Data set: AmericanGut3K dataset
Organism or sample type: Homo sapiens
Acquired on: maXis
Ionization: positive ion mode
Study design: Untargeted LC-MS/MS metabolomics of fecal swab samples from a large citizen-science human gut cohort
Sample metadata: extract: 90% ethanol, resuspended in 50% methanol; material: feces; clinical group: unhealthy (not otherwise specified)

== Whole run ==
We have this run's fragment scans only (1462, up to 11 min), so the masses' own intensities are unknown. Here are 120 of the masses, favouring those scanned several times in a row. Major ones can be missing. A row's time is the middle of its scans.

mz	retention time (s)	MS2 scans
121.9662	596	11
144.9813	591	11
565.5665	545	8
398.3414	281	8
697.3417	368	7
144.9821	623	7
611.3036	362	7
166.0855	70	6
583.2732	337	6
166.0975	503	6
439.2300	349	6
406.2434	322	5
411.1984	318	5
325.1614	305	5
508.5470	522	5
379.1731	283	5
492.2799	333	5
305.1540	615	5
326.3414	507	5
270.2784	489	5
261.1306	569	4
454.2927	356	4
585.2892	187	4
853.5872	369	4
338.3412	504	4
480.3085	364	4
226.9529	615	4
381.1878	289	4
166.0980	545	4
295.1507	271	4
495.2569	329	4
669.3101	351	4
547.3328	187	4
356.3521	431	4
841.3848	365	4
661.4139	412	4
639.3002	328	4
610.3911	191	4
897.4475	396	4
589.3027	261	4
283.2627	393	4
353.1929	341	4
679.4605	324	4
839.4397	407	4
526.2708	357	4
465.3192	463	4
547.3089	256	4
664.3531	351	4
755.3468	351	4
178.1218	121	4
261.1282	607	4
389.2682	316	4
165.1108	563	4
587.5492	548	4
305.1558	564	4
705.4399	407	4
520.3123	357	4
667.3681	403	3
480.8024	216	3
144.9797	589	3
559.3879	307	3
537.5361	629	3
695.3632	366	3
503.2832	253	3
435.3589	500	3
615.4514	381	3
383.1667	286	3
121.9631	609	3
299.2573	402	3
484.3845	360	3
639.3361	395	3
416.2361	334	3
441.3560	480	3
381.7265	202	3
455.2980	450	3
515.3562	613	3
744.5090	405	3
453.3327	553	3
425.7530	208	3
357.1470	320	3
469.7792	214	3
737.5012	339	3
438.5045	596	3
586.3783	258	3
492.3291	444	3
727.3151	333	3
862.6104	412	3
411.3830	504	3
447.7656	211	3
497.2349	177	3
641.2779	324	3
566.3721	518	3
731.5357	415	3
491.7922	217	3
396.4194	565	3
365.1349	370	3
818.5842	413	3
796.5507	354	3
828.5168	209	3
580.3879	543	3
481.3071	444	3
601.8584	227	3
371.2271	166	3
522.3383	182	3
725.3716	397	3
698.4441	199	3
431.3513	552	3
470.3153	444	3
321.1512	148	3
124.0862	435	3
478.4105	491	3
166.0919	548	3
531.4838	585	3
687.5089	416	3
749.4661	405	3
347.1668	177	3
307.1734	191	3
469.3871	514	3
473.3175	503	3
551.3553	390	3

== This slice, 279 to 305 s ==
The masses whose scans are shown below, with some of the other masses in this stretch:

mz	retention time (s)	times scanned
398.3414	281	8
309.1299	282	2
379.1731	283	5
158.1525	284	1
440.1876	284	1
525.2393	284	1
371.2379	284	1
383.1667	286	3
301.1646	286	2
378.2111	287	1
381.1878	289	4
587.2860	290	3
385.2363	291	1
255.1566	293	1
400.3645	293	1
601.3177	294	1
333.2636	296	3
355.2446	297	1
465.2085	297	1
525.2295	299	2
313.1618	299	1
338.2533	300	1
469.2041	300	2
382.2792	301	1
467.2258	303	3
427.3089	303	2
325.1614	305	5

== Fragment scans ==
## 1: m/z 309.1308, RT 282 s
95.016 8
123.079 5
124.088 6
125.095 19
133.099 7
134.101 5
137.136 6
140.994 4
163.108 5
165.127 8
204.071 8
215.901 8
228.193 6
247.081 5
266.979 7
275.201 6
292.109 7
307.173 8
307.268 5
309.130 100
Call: Best ion formula, uncertain: C14H22NaO6+. This scan alone may not settle the call.

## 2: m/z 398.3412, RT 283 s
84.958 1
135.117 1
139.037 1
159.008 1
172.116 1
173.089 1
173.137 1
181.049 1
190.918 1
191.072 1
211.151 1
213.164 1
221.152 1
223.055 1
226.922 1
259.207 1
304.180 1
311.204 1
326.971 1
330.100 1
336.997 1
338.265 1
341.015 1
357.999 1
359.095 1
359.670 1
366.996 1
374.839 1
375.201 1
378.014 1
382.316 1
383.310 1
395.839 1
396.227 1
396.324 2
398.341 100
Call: Best ion formula, uncertain: C27H44NO+.

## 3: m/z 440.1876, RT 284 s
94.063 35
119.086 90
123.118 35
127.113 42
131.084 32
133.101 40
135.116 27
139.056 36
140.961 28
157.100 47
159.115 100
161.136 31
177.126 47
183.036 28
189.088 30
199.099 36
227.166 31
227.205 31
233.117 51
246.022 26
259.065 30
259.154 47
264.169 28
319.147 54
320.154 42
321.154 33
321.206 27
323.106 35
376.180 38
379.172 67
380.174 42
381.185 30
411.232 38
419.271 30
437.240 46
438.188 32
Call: Low-mass fragments fit 135.116 C10H15+, 133.101 C10H13+, 119.086 C9H11+.

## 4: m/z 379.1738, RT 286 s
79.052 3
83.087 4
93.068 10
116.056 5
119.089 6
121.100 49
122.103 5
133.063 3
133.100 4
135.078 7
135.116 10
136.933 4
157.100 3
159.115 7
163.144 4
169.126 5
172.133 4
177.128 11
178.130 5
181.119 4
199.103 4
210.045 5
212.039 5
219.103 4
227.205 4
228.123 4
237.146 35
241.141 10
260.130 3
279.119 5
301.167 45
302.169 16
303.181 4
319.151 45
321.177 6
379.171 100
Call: Best ion formula, uncertain: C18H28NaO7+. This scan alone may not settle the call.

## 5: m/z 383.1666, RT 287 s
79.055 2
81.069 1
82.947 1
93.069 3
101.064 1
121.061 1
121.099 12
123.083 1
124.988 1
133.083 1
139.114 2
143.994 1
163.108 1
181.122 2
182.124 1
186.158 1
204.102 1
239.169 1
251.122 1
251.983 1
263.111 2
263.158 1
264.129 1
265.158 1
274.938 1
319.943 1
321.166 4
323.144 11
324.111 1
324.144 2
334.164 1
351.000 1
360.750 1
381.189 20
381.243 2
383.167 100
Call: Best ion formula, uncertain: C17H28NaO8+. This scan alone may not settle the call. Confidence 0.78.
Annotated peaks:
- 81.069 C6H9+
- 93.069 C7H9+
- 121.061 C6H10NaO+
- 181.122 C11H17O2+
- 321.166 C16H26NaO5+
- 323.144 C15H24NaO6+
- 383.167 C17H28NaO8+ precursor

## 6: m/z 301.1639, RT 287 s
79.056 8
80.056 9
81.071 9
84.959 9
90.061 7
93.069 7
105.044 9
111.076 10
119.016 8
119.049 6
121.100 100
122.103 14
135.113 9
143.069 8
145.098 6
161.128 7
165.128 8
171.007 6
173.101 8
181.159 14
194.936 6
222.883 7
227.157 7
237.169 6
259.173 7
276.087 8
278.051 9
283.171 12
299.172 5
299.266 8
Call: Best ion formula, uncertain: C15H25O6+. Confidence 0.62.
Annotated peaks:
- 81.071 C6H9+
- 93.069 C7H9+
- 119.049 C8H7O+
- 121.100 C9H13+
- 165.128 C11H17O+
- 181.159 C12H21O+

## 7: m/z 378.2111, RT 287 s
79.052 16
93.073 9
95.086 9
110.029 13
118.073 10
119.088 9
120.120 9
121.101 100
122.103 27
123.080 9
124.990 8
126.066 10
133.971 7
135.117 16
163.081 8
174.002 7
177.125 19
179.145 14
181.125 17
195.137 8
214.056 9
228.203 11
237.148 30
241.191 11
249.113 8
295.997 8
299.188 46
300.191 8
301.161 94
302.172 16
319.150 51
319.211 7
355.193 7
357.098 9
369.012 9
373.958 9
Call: Best ion formula, uncertain: C17H32NO8+. This scan alone may not settle the call. Much of the strong signal is not assigned to this ion.

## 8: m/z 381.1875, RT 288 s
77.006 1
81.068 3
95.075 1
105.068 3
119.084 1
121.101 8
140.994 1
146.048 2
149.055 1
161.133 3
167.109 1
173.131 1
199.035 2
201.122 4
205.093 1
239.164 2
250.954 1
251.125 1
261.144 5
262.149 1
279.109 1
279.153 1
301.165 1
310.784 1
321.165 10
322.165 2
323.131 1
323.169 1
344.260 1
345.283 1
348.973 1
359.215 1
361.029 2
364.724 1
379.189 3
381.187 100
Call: Best ion formula, uncertain: C18H30NaO7+.

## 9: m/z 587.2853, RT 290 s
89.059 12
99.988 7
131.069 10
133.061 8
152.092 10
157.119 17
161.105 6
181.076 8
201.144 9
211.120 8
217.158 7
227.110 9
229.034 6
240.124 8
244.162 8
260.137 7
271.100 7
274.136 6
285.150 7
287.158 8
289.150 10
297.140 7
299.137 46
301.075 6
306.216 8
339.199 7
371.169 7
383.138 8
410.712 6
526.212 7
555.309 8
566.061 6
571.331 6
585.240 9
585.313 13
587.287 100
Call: Best ion formula, uncertain: C33H39N4O6+. This scan alone may not settle the call. Confidence 0.81.
Annotated peaks:
- 133.061 C4H9N2O3+
- 152.092 C5H14NO4+
- 181.076 C12H9N2+
- 211.120 C11H17NO3+•
- 217.158 C15H21O+
- 240.124 C12H18NO4+
- 274.136 C20H18O+•
- 285.150 C21H19N+•
- 287.158 C13H23N2O5+
- 289.150 C11H21N4O5+
- 297.140 C21H17N2+
- 299.137 C17H19N2O3+
- 306.216 C17H28N3O2+
- 339.199 C25H25N+•
- 371.169 C19H23N4O4+
- 383.138 C24H19N2O3+
- 587.287 C33H39N4O6+ precursor

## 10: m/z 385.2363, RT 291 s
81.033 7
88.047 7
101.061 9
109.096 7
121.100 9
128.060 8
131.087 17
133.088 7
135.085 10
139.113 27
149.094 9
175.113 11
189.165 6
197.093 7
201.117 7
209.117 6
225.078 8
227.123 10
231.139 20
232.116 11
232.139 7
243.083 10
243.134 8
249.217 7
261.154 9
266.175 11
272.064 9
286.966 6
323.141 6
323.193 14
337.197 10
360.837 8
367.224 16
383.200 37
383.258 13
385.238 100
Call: Ion formula C24H33O4+; adduct and structure open. This scan alone may not settle the call.

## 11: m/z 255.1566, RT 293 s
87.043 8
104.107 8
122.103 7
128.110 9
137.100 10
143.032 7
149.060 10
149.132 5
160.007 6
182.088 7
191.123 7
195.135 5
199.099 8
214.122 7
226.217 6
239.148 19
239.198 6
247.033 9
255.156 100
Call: Best ion formula, uncertain: C12H24NaO4+. This scan alone may not settle the call.

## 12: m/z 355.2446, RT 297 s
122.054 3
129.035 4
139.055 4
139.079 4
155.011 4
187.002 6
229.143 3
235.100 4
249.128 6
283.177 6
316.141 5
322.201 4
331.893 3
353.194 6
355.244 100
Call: Best ion formula, uncertain: C18H36NaO5+. This ion alone may not settle the call.

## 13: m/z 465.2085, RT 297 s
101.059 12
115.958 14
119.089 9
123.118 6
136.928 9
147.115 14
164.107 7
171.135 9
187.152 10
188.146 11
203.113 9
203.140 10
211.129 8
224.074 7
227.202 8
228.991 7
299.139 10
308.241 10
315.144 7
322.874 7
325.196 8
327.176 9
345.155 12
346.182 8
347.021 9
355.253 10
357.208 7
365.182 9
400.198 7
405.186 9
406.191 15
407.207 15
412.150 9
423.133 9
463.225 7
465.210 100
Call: Best ion formula, uncertain: C22H34NaO9+. This scan alone may not settle the call.

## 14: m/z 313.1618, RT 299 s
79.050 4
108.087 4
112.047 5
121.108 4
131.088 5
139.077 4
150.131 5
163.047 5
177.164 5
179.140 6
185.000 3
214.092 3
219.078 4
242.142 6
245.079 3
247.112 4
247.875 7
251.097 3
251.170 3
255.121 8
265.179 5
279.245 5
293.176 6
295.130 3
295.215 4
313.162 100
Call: Best ion formula, uncertain: C14H26NaO6+. This scan alone may not settle the call.

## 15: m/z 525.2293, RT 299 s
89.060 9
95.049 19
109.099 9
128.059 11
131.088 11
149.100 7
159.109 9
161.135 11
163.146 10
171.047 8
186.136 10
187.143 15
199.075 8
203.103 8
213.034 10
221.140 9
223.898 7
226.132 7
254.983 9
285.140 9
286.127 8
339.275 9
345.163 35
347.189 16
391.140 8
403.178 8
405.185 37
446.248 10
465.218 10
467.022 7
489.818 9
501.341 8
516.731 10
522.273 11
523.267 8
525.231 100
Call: Best ion formula, uncertain: C24H38NaO11+. This scan alone may not settle the call.

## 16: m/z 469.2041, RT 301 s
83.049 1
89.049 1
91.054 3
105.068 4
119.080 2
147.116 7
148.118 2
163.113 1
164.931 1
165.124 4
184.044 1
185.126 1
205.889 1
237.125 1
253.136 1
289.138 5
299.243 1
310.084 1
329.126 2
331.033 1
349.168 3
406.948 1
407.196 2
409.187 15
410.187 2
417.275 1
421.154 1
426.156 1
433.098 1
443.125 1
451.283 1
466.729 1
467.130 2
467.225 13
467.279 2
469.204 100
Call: Best ion formula, uncertain: C21H34NaO10+.

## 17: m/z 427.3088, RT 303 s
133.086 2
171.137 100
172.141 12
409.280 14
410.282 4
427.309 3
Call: Ranked ion formulas (unconfirmed): C25H39N4O2+ 0.16.

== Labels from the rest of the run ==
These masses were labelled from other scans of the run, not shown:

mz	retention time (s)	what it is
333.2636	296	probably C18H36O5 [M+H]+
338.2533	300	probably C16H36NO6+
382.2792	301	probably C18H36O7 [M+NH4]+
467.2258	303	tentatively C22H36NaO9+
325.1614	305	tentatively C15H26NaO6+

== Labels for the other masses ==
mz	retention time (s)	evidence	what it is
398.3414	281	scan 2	tentatively C27H44NO+
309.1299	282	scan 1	tentatively C14H22NaO6+
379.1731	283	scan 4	tentatively C18H28NaO7+
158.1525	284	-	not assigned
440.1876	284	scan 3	not assigned
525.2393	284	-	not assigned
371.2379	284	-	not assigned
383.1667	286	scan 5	tentatively C17H28NaO8+
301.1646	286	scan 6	tentatively C15H25O6+
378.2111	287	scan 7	tentatively C17H32NO8+ (the spectrum may be mixed)
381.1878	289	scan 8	tentatively C18H30NaO7+
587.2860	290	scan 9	tentatively C33H39N4O6+
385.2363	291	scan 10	probably C24H33O4+
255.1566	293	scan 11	tentatively C12H24NaO4+
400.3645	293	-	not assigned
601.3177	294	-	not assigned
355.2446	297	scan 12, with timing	probably [M+Na]+ of the molecule that gives 333.2636 (C18H36O5)
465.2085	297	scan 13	tentatively C22H34NaO9+
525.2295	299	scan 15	tentatively C24H38NaO11+
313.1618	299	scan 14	tentatively C14H26NaO6+
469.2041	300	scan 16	tentatively C21H34NaO10+
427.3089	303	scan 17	not assigned

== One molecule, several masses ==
- At 296 s, 2 masses probably come from one molecule, C18H36O5: 333.2636 [M+H]+ and 355.2446 [M+Na]+.